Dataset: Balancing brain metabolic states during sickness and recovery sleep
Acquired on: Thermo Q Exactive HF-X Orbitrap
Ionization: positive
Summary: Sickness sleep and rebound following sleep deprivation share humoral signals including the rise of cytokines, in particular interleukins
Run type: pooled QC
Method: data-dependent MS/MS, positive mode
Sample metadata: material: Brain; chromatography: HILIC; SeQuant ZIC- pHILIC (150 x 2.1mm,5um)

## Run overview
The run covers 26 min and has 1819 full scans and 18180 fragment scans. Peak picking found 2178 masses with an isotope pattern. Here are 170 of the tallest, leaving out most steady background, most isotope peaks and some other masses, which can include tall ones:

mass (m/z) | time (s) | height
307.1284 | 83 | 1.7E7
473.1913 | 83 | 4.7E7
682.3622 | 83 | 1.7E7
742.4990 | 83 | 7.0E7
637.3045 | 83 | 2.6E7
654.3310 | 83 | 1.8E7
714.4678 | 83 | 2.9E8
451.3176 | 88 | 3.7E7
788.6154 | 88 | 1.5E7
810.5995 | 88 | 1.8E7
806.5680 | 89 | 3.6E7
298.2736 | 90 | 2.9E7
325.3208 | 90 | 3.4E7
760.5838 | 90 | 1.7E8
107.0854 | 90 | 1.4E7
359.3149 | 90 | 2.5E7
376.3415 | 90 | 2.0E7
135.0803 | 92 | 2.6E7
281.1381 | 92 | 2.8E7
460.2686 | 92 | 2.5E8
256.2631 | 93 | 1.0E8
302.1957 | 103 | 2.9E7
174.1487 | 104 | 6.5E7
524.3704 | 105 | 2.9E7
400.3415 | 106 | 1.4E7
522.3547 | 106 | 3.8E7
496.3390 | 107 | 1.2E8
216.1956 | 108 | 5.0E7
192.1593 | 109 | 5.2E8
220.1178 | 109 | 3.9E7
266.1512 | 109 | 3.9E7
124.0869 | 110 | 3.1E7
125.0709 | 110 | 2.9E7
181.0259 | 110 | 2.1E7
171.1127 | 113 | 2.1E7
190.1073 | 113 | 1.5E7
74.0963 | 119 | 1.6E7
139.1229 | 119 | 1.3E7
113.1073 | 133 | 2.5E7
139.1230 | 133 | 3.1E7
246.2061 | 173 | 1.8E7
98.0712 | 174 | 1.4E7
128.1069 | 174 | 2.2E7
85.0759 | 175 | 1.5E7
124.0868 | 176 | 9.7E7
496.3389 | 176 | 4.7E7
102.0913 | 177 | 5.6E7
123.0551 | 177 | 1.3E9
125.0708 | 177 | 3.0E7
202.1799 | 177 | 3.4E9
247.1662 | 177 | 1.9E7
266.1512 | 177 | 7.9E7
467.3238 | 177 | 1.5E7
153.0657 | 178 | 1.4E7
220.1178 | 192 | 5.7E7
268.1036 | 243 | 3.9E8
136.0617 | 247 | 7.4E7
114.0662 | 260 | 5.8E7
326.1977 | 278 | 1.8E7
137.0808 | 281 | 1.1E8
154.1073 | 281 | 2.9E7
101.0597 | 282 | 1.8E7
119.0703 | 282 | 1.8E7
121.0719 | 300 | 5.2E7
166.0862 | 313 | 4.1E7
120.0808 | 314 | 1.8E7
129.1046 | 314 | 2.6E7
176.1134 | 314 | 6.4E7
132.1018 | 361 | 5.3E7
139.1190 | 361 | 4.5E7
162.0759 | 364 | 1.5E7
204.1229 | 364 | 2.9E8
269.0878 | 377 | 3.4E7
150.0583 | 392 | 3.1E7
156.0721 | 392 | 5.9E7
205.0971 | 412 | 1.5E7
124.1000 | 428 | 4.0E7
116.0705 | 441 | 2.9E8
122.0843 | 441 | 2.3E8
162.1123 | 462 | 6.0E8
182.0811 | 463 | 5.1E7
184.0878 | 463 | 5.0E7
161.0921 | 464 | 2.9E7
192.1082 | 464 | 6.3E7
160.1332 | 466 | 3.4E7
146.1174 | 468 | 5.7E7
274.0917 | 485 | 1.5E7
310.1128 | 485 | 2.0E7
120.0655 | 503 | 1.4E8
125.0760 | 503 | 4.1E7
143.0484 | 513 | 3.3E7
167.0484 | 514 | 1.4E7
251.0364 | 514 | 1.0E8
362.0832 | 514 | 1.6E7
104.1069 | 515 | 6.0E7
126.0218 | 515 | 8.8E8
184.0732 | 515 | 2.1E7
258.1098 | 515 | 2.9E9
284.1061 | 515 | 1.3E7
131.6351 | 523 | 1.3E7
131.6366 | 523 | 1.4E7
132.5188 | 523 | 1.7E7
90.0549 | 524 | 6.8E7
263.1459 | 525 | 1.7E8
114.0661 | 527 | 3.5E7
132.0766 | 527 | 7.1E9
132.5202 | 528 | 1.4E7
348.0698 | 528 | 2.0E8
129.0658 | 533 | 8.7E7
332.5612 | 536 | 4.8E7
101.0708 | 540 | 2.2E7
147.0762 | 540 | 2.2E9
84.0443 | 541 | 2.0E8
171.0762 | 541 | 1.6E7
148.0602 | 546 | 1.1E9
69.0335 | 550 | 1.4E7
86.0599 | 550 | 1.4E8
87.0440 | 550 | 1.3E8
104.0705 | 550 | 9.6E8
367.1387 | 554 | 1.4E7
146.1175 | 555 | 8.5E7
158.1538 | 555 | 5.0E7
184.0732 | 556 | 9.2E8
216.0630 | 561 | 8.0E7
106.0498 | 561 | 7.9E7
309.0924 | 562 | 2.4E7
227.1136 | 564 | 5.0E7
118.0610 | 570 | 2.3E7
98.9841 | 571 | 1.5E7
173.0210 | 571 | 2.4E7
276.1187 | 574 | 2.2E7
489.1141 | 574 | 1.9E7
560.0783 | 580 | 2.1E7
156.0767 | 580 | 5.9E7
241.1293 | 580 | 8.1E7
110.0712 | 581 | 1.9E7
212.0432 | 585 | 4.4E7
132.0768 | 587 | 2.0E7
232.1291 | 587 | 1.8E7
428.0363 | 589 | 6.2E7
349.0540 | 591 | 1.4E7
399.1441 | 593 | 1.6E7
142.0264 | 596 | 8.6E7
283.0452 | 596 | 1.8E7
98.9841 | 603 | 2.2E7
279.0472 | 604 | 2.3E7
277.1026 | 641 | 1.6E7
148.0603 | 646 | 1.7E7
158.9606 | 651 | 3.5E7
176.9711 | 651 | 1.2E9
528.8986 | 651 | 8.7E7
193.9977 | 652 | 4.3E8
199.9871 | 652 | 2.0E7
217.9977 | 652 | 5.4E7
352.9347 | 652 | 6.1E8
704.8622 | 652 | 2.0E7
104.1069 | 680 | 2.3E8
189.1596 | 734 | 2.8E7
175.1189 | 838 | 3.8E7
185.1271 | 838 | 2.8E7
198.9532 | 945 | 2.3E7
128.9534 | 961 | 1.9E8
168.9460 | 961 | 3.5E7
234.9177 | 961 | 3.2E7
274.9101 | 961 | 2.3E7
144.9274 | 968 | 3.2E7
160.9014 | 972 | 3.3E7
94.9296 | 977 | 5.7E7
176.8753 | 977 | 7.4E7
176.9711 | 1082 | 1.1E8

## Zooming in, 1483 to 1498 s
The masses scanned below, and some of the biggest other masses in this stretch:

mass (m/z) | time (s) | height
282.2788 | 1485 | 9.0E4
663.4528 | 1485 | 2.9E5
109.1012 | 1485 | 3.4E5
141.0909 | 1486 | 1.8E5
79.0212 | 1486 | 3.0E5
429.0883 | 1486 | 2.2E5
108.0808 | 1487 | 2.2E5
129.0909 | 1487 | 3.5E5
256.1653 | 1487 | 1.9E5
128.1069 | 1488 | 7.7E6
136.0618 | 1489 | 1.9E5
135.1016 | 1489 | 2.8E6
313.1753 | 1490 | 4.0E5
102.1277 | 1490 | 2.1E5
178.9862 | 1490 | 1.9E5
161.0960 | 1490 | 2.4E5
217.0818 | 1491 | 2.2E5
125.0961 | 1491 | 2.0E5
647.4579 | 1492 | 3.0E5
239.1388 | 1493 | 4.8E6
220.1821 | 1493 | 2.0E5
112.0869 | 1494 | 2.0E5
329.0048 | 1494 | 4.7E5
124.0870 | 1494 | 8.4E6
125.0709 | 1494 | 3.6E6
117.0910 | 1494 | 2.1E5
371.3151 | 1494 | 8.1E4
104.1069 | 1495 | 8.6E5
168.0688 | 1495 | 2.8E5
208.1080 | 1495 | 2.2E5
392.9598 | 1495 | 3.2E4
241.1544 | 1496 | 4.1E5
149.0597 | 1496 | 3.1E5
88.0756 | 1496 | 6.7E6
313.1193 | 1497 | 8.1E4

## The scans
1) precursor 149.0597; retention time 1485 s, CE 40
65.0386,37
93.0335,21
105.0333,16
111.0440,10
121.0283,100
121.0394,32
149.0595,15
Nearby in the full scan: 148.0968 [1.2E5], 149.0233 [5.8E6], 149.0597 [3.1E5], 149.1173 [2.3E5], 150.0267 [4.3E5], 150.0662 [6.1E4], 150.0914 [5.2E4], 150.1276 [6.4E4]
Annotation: The ion is C9H9O2+. Estimated probability 1.00.
Peak formulas, by exact mass:
- 149.0595 C9H9O2+ precursor
- 121.0283 C7H5O2+ (C2H4 lost)
- 111.0440 C6H7O2+ (C3H2 lost)
- 105.0333 C7H5O+ (C2H4O lost)
- 93.0335 C6H5O+ (C3H4O lost)
- 65.0386 C5H5+ (C4H4O2 lost)
Possible structures for C9H10O3 [M+H-H2O]+ (probability):
- Ethyl salicylate, CCOC(=O)c1ccccc1O 0.20
- 2-Ethoxybenzoic acid, CCOc1ccccc1C(=O)O 0.03
- not listed 0.77

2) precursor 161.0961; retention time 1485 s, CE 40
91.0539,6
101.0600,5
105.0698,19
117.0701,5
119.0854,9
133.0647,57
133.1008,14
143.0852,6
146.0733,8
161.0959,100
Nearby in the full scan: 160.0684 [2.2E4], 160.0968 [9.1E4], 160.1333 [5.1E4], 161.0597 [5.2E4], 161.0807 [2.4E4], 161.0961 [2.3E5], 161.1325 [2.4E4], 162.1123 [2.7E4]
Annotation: The ion is C11H13O+. May be an in-source fragment. Estimated probability 1.00.
Peak formulas, by exact mass:
- 161.0959 C11H13O+ precursor
- 146.0733 C10H10O+•
- 143.0852 C11H11+ (H2O lost)
- 133.1008 C10H13+ (CO lost)
- 133.0647 C9H9O+ (C2H4 lost)
- 119.0854 C9H11+ (C2H2O lost)
- 117.0701 C9H9+ (C2H4O lost)
- 105.0698 C8H9+ (C3H4O lost)
- 91.0539 C7H7+ (C4H6O lost)

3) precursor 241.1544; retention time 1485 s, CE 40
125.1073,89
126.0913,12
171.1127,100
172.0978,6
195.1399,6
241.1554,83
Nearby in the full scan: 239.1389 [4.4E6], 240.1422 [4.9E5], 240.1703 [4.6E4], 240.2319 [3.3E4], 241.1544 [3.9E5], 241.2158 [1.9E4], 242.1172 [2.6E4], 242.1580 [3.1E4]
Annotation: The ion is C12H21N2O3+. Estimated probability 0.91.
Peak formulas, by exact mass:
- 241.1554 C12H21N2O3+ precursor
- 171.1127 C8H15N2O2+ (C4H6O lost)
- 126.0913 C7H12NO+
- 125.1073 C7H13N2+

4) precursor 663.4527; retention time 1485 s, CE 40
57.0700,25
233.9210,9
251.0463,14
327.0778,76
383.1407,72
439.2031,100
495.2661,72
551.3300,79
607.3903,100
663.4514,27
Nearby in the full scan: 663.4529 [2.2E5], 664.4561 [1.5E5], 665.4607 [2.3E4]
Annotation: Formula only (level 4): C42H63O4P, [M+H]+.
Peak formulas, by exact mass:
- 663.4514 C42H64O4P+ precursor
- 607.3903 C38H56O4P+ (C4H8 lost)
- 551.3300 C34H48O4P+
- 495.2661 C30H40O4P+
- 439.2031 C26H32O4P+
- 383.1407 C22H24O4P+
- 327.0778 C18H16O4P+
- 251.0463 C12H12O4P+
- 57.0700 C4H9+

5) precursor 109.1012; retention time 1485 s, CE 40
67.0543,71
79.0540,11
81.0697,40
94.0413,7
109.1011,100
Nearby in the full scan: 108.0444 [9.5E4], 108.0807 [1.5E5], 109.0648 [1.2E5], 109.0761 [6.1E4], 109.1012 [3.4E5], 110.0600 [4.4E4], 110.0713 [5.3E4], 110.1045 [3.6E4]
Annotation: The ion is C8H13+. Estimated probability 1.00.
Peak formulas, by exact mass:
- 109.1011 C8H13+ precursor
- 81.0697 C6H9+ (C2H4 lost)
- 79.0540 C6H7+ (C2H6 lost)
- 67.0543 C5H7+ (C3H6 lost)

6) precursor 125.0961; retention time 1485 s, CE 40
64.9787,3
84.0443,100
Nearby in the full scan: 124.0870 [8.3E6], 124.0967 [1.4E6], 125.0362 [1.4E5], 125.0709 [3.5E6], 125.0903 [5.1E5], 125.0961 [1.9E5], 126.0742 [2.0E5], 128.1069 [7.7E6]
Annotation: Best ion formula, uncertain: C8H13O+. The spectrum may be mixed.

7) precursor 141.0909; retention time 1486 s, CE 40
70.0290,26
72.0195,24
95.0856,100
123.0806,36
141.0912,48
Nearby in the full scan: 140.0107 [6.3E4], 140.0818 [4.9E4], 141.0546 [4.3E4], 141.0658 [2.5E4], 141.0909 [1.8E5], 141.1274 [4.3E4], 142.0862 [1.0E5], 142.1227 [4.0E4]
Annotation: The ion is C8H13O2+. Estimated probability 0.99.
Peak formulas, by exact mass:
- 141.0912 C8H13O2+ precursor
- 123.0806 C8H11O+ (H2O lost)
- 95.0856 C7H11+ (CH2O2 lost)
Possible structures for C8H12O2 [M+H]+ (probability):
- 4,5,5-trimethyl-3-methylideneoxolan-2-one, C=C1C(=O)OC(C)(C)C1C 0.06
- 4-methylcyclohexene-1-carboxylic acid, CC1CC=C(C(=O)O)CC1 0.04
- not listed 0.90

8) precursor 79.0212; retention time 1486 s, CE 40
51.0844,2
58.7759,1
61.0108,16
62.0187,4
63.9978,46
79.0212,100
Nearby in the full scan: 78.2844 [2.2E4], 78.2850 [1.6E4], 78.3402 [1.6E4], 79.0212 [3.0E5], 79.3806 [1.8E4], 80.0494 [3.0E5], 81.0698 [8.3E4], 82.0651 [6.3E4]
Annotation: [M+H]+ of C2H6OS; best candidate, uncertain: Dimethyl sulfoxide, C[S+](C)[O-]. Estimated probability 0.65.
Peak formulas, by exact mass:
- 79.0212 C2H7OS+ precursor
- 61.0108 C2H5S+ (H2O lost)
Possible structures for C2H6OS [M+H]+ (probability):
- Dimethyl sulfoxide, C[S+](C)[O-] 0.65
- not listed 0.35

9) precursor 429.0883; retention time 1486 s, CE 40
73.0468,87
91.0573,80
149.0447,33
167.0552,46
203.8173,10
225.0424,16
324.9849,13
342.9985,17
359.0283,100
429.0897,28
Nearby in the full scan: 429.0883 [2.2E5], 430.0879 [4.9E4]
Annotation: Likely siloxane background ion. Estimated probability 0.95.

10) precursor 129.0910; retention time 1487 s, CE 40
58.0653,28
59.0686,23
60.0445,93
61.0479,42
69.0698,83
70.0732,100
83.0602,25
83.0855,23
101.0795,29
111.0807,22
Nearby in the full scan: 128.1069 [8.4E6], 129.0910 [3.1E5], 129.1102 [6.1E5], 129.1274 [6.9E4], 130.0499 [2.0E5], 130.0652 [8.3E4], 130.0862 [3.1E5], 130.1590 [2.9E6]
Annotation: Losses from the precursor: C2H4O2 to 69.0698. Low-mass fragments fit 111.0807 C7H11O+, 83.0855 C6H11+, 83.0602 C4H7N2+, 69.0698 C5H9+, 60.0445 C2H6NO+, 58.0653 C3H8N+. The spectrum may be mixed.

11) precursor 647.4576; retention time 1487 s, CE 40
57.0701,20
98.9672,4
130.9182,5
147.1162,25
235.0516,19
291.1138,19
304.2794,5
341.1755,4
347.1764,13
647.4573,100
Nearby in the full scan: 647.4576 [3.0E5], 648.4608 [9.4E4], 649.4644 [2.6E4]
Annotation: Likely formula C42H63O3P ([M+H]+, ion C42H64O3P+). Estimated probability 0.95.
Peak formulas, by exact mass:
- 647.4573 C42H64O3P+ precursor
- 347.1764 C20H28O3P+
- 291.1138 C16H20O3P+
- 235.0516 C12H12O3P+
- 147.1162 C11H15+
- 57.0701 C4H9+
Possible structures for C42H63O3P [M+H]+ (probability):
- Irgafos 168, CC(C)(C)c1ccc(OP(Oc2ccc(C(C)(C)C)cc2C(C)(C)C)Oc2ccc(C(C)(C)C)cc2C(C)(C)C)c(C(C)(C)C)c1 0.29
- tris(3,5-ditert-butylphenyl) phosphite, CC(C)(C)c1cc(OP(Oc2cc(C(C)(C)C)cc(C(C)(C)C)c2)Oc2cc(C(C)(C)C)cc(C(C)(C)C)c2)cc(C(C)(C)C)c1 0.14
- tris(2,3-ditert-butylphenyl) phosphite, CC(C)(C)c1cccc(OP(Oc2cccc(C(C)(C)C)c2C(C)(C)C)Oc2cccc(C(C)(C)C)c2C(C)(C)C)c1C(C)(C)C 0.06
- tris(2,5-ditert-butylphenyl) phosphite, CC(C)(C)c1ccc(C(C)(C)C)c(OP(Oc2cc(C(C)(C)C)ccc2C(C)(C)C)Oc2cc(C(C)(C)C)ccc2C(C)(C)C)c1 0.05
- tris(2,6-ditert-butylphenyl) phosphite, CC(C)(C)c1cccc(C(C)(C)C)c1OP(Oc1c(C(C)(C)C)cccc1C(C)(C)C)Oc1c(C(C)(C)C)cccc1C(C)(C)C 0.04
- not listed 0.42

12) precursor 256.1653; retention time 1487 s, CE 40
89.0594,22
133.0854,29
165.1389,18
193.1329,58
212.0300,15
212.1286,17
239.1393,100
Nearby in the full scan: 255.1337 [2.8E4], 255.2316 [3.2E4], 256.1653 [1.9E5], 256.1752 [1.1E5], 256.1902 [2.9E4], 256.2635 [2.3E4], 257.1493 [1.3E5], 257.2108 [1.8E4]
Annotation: Likely formula C12H18N2O3 ([M+NH4]+, ion C12H22N3O3+). Estimated probability 0.92.
Peak formulas, by exact mass:
- 239.1393 C12H19N2O3+ (NH3 lost)
- 212.1286 C11H18NO3+ (CH4N2 lost)
- 193.1329 C11H17N2O+ (CH5NO2 lost)
- 165.1389 C10H17N2+ (C2H5NO3 lost)

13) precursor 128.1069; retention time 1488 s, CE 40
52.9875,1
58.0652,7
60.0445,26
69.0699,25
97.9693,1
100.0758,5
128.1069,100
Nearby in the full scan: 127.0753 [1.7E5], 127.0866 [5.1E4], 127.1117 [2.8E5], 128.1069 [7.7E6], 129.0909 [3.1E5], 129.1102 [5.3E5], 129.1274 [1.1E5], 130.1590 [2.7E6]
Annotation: The ion is C7H14NO+. Estimated probability 1.00.
Peak formulas, by exact mass:
- 128.1069 C7H14NO+ precursor
- 100.0758 C5H10NO+ (C2H4 lost)
- 69.0699 C5H9+ (C2H5NO lost)
- 60.0445 C2H6NO+ (C5H8 lost)
- 58.0652 C3H8N+ (C4H6O lost)

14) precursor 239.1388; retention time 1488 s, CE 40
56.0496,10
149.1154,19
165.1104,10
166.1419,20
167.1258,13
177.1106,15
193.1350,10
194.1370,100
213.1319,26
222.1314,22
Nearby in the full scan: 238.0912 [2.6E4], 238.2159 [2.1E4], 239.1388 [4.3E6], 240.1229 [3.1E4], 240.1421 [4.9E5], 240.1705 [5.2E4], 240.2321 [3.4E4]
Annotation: The ion is C12H19N2O3+. Another ion of the same compound would help confirm this. Some main peaks are unassigned, so the spectrum may be mixed.

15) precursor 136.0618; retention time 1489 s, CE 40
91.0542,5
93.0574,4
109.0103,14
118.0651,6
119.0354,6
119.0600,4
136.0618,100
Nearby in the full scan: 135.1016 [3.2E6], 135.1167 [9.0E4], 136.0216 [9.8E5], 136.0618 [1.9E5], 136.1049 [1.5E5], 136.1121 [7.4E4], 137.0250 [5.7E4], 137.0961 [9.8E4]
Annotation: The ion is C5H6N5+. The spectrum may be mixed.

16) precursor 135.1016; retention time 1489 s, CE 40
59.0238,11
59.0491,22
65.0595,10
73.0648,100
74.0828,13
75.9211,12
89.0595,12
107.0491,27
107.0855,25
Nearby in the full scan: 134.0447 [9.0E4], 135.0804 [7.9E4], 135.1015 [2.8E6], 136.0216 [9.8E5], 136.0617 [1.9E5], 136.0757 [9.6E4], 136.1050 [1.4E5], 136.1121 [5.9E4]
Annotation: Likely formula C6H14O3 ([M+H]+, ion C6H15O3+). This scan alone may not settle the call. Estimated probability 0.73.
Peak formulas, by exact mass:
- 89.0595 C4H9O2+ (C2H6O lost)
- 73.0648 C4H9O+ (C2H6O2 lost)
- 59.0491 C3H7O+ (C3H8O2 lost)

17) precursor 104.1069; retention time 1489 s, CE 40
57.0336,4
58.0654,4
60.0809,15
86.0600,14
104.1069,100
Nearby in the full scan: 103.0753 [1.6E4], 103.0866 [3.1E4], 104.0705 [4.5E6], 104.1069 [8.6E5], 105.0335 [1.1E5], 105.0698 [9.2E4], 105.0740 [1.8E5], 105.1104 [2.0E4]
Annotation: Likely Choline, C[N+](C)(C)CCO or a close isomer (C5H14NO, [M]+). Estimated probability 0.83. Class: Organonitrogen compounds. The spectrum may be mixed.
Peak formulas, by exact mass:
- 104.1069 C5H14NO+ precursor
- 60.0809 C3H10N+ (C2H4O lost)
- 58.0654 C3H8N+ (C2H6O lost)
- 57.0336 C3H5O+
Possible structures for C5H14NO [M]+ (probability):
- Choline, C[N+](C)(C)CCO 0.45
- not listed 0.55

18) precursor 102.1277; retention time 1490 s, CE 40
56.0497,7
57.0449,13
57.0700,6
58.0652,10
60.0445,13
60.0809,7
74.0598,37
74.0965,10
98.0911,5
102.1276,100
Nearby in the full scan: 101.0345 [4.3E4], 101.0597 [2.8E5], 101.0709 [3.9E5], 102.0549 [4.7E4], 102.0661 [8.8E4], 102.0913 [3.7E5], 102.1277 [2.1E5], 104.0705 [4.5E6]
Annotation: Likely formula C6H15N ([M+H]+, ion C6H16N+). The spectrum may be mixed.

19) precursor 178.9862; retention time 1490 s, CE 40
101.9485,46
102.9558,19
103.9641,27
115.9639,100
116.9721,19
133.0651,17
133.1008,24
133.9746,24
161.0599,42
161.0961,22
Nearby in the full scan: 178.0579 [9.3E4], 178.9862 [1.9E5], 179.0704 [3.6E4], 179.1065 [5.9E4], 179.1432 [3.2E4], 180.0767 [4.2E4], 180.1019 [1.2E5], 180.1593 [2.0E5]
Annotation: Likely inorganic or metal-containing ion. Estimated probability 0.80.

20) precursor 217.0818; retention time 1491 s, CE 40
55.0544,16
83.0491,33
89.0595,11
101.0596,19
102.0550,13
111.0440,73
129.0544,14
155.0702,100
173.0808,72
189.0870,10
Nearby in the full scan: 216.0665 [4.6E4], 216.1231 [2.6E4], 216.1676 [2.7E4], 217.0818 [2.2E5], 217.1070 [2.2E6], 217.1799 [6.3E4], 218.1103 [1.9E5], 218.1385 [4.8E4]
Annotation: Likely formula C8H12N2O5 ([M+H]+, ion C8H13N2O5+). Estimated probability 0.87. The spectrum may be mixed.
Peak formulas, by exact mass:
- 189.0870 C7H13N2O4+ (CO lost)
- 129.0544 C6H9O3+ (C2H4N2O2 lost)
- 111.0440 C6H7O2+
- 102.0550 C4H8NO2+
- 101.0596 C5H9O2+
- 89.0595 C4H9O2+
- 83.0491 C5H7O+
- 55.0544 C4H7+

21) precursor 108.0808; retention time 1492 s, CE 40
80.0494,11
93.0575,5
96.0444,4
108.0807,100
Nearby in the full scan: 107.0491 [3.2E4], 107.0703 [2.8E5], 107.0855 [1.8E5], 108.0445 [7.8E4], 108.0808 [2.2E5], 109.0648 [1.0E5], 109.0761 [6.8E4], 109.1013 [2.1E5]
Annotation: Likely formula C7H9N ([M+H]+, ion C7H10N+). Estimated probability 0.87.
Peak formulas, by exact mass:
- 108.0807 C7H10N+ precursor
- 93.0575 C6H7N+•
- 80.0494 C5H6N+ (C2H4 lost)
Possible structures for C7H9N [M+H]+ (probability):
- 3-ethylpyridine, CCc1cccnc1 0.22
- 2-ethylpyridine, CCc1ccccn1 0.10
- 4-Methylaniline, Cc1ccc(N)cc1 0.05
- 4-ethylpyridine, CCc1ccncc1 0.04
- o-Toluidine, Cc1ccccc1N 0.03
- not listed 0.56

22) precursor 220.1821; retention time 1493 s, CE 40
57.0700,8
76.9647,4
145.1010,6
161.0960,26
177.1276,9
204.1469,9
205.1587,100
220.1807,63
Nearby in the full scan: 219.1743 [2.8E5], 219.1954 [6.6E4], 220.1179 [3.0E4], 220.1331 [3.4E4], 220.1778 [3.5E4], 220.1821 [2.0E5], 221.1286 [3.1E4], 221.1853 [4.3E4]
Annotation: Low-mass fragments fit 145.1010 C11H13+, 57.0700 C4H9+.

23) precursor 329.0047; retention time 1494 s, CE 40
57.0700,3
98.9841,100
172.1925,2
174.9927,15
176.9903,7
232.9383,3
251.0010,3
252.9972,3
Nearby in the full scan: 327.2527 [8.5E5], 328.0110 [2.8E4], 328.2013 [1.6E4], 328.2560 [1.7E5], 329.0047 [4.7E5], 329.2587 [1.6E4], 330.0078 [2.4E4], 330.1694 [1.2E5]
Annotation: Tentative formulas, best first: C6H11N4O8P2+ 0.87. Top candidate: [M+H]+ of C6H10N4O8P2.

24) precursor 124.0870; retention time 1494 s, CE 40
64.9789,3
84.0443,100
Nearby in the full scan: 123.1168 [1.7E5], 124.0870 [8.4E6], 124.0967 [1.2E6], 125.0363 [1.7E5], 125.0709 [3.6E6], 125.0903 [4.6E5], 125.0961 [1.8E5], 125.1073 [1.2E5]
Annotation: Best ion formula, uncertain: C6H10N3+. This scan alone may not settle the call. Some main peaks are unassigned, so the spectrum may be mixed.

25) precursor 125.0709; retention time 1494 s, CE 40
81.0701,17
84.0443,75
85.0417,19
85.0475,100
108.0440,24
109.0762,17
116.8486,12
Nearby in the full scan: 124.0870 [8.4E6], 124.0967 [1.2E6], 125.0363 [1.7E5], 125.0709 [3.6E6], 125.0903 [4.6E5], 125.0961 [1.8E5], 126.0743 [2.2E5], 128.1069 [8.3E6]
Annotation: The ion is C6H9N2O+.

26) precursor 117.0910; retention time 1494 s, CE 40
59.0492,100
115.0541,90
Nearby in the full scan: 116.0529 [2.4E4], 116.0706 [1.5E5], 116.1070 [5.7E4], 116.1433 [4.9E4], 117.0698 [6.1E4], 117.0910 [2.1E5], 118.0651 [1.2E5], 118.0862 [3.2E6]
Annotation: The ion is C6H13O2+. Estimated probability 1.00.
Peak formulas, by exact mass:
- 59.0492 C3H7O+ (C3H6O lost)

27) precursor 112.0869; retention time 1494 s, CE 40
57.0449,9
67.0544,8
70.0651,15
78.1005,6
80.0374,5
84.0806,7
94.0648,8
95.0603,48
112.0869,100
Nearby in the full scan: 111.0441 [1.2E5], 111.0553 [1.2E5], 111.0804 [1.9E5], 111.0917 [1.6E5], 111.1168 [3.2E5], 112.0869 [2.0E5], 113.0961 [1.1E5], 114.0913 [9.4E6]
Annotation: The ion is C5H10N3+. Estimated probability 1.00.
Peak formulas, by exact mass:
- 112.0869 C5H10N3+ precursor
- 95.0603 C5H7N2+ (NH3 lost)
- 80.0374 C4H4N2+•
- 70.0651 C4H8N+ (CH2N2 lost)
- 57.0449 C2H5N2+ (C3H5N lost)

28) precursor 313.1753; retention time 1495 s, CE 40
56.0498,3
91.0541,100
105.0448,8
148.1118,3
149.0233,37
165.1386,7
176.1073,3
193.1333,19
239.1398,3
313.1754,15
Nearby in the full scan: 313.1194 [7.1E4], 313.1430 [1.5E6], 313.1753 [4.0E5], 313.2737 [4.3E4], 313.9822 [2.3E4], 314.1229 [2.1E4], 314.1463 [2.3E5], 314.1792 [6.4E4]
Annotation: Tentative formulas, best first: C15H25N2O5+ 0.95. Top candidate: [M+H]+ of C15H24N2O5. Assuming C15H25N2O5+: peaks explained: 193.1333 C11H17N2O+, 165.1386 C10H17N2+, 149.0233 C8H5O3+, 105.0448 C6H5N2+, 91.0541 C7H7+. The spectrum may be mixed.

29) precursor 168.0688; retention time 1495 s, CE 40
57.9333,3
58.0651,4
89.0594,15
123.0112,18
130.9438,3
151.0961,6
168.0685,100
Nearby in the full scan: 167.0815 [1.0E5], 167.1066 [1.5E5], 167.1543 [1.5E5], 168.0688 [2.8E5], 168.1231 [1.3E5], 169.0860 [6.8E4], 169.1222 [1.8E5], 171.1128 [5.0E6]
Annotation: Likely formula C5H13NO3S ([M+H]+, ion C5H14NO3S+). Estimated probability 0.81.
Peak formulas, by exact mass:
- 168.0685 C5H14NO3S+ precursor
- 123.0112 C3H7O3S+ (C2H7N lost)
- 89.0594 C4H9O2+ (CH5NOS lost)
- 58.0651 C3H8N+
Possible structures for C5H13NO3S [M+H]+ (probability):
- 3-(dimethylamino)propane-1-sulfonic acid, CN(C)CCCS(=O)(=O)O 0.28
- 3-(ethylamino)propane-1-sulfonic acid, CCNCCCS(=O)(=O)O 0.04
- not listed 0.68

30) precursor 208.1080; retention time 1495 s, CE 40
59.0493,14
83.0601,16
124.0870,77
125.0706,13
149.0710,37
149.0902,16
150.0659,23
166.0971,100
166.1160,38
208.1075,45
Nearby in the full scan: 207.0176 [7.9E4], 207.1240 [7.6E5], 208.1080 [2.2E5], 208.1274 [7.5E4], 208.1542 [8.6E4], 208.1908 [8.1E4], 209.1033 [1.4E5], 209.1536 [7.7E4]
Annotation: The ion is C10H14N3O2+. Estimated probability 0.99.
Peak formulas, by exact mass:
- 208.1075 C10H14N3O2+ precursor
- 166.0971 C8H12N3O+ (C2H2O lost)
- 150.0659 C7H8N3O+ (C3H6O lost)
- 149.0710 C8H9N2O+ (C2H5NO lost)
- 125.0706 C6H9N2O+ (C4H5NO lost)
- 124.0870 C6H10N3+ (C4H4O2 lost)
- 83.0601 C4H7N2+
- 59.0493 C3H7O+

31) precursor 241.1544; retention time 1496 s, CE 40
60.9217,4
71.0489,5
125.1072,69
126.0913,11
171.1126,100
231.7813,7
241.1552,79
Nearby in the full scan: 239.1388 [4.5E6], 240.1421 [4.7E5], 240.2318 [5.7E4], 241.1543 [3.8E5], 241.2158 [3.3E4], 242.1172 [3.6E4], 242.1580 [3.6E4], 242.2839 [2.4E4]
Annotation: The ion is C12H21N2O3+. Estimated probability 0.91.
Peak formulas, by exact mass:
- 241.1552 C12H21N2O3+ precursor
- 171.1126 C8H15N2O2+ (C4H6O lost)
- 126.0913 C7H12NO+
- 125.1072 C7H13N2+
- 71.0489 C4H7O+

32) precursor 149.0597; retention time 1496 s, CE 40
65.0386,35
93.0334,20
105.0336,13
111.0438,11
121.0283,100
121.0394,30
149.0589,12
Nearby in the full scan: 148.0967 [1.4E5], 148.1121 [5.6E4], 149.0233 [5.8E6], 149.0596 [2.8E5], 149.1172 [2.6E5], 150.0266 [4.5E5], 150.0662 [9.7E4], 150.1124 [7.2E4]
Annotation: The ion is C9H9O2+. Estimated probability 1.00.
Peak formulas, by exact mass:
- 149.0589 C9H9O2+ precursor
- 121.0283 C7H5O2+ (C2H4 lost)
- 111.0438 C6H7O2+ (C3H2 lost)
- 105.0336 C7H5O+ (C2H4O lost)
- 93.0334 C6H5O+ (C3H4O lost)
- 65.0386 C5H5+ (C4H4O2 lost)
Possible structures for C9H10O3 [M+H-H2O]+ (probability):
- Ethyl salicylate, CCOC(=O)c1ccccc1O 0.20
- 2-Ethoxybenzoic acid, CCOc1ccccc1C(=O)O 0.03
- not listed 0.77

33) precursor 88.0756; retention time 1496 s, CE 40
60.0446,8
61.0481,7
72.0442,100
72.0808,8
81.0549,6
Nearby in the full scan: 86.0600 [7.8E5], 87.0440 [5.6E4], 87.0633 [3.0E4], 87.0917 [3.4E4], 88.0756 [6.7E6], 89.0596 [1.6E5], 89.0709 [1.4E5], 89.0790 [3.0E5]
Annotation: The ion is C4H10NO+. May be an in-source fragment. Estimated probability 1.00.
Peak formulas, by exact mass:
- 72.0442 C3H6NO+ (CH4 lost)
- 60.0446 C2H6NO+ (C2H4 lost)

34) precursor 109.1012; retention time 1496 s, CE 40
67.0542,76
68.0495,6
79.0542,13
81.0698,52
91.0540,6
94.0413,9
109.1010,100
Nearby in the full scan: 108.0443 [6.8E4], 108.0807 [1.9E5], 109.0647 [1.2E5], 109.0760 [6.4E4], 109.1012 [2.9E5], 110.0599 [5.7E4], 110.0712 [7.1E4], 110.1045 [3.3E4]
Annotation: The ion is C8H13+. Estimated probability 1.00.
Peak formulas, by exact mass:
- 109.1010 C8H13+ precursor
- 81.0698 C6H9+ (C2H4 lost)
- 79.0542 C6H7+ (C2H6 lost)
- 67.0542 C5H7+ (C3H6 lost)

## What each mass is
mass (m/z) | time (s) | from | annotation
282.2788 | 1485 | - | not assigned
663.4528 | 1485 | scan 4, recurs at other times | probably C42H63O4P [M+H]+ (perhaps background, or a peak's tail)
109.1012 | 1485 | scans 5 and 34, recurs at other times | C8H13+ (perhaps background, or a peak's tail)
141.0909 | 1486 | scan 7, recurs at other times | C8H13O2+ (perhaps background, or a peak's tail)
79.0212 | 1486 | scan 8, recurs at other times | tentatively Dimethyl sulfoxide, C2H6OS [M+H]+, usually a lab contaminant (perhaps background, or a peak's tail)
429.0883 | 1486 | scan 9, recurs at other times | probably a siloxane background ion (perhaps background, or a peak's tail)
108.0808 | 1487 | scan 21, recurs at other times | probably C7H9N [M+H]+ (perhaps background, or a peak's tail)
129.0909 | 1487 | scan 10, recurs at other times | not assigned (perhaps background, or a peak's tail)
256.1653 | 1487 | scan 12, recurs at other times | probably C12H18N2O3 [M+NH4]+ (perhaps background, or a peak's tail)
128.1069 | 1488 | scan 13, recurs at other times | C7H14NO+ (perhaps background, or a peak's tail)
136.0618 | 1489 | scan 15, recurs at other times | probably C5H6N5+ (the spectrum may be mixed) (perhaps background, or a peak's tail)
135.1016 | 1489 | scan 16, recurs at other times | probably C6H14O3 [M+H]+ (perhaps background, or a peak's tail)
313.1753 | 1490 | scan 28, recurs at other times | not assigned (perhaps background, or a peak's tail)
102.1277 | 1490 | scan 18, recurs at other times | probably C6H15N [M+H]+ (the spectrum may be mixed) (perhaps background, or a peak's tail)
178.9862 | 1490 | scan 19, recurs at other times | probably an inorganic or metal-containing ion (perhaps background, or a peak's tail)
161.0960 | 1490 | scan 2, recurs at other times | C11H13O+ (perhaps background, or a peak's tail)
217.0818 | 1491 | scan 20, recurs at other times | probably C8H12N2O5 [M+H]+ (the spectrum may be mixed) (perhaps background, or a peak's tail)
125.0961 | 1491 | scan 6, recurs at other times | tentatively C8H13O+ (the spectrum may be mixed) (perhaps background, or a peak's tail)
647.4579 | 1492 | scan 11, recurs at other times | probably C42H63O3P [M+H]+ (perhaps background, or a peak's tail)
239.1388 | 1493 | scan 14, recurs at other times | probably C12H19N2O3+ (the spectrum may be mixed) (perhaps background, or a peak's tail)
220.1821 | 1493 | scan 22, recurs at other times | not assigned (perhaps background, or a peak's tail)
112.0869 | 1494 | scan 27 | C5H10N3+
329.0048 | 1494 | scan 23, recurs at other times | not assigned (perhaps background, or a peak's tail)
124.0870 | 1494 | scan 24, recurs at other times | tentatively C6H10N3+ (the spectrum may be mixed) (perhaps background, or a peak's tail)
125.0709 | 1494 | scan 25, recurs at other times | probably C6H9N2O+ (perhaps background, or a peak's tail)
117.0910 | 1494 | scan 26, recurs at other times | C6H13O2+ (perhaps background, or a peak's tail)
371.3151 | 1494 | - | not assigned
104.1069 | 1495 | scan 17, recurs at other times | likely Choline or an isomer, C5H14NO [M]+ (the spectrum may be mixed) (perhaps background, or a peak's tail)
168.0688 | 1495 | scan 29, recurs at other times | probably C5H13NO3S [M+H]+ (perhaps background, or a peak's tail)
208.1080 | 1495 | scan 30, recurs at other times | C10H14N3O2+ (perhaps background, or a peak's tail)
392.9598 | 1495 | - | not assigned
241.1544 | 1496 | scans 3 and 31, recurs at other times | C12H21N2O3+ (perhaps background, or a peak's tail)
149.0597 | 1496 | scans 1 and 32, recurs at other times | C9H9O2+ (perhaps background, or a peak's tail)
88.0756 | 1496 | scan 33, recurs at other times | C4H10NO+ (perhaps background, or a peak's tail)
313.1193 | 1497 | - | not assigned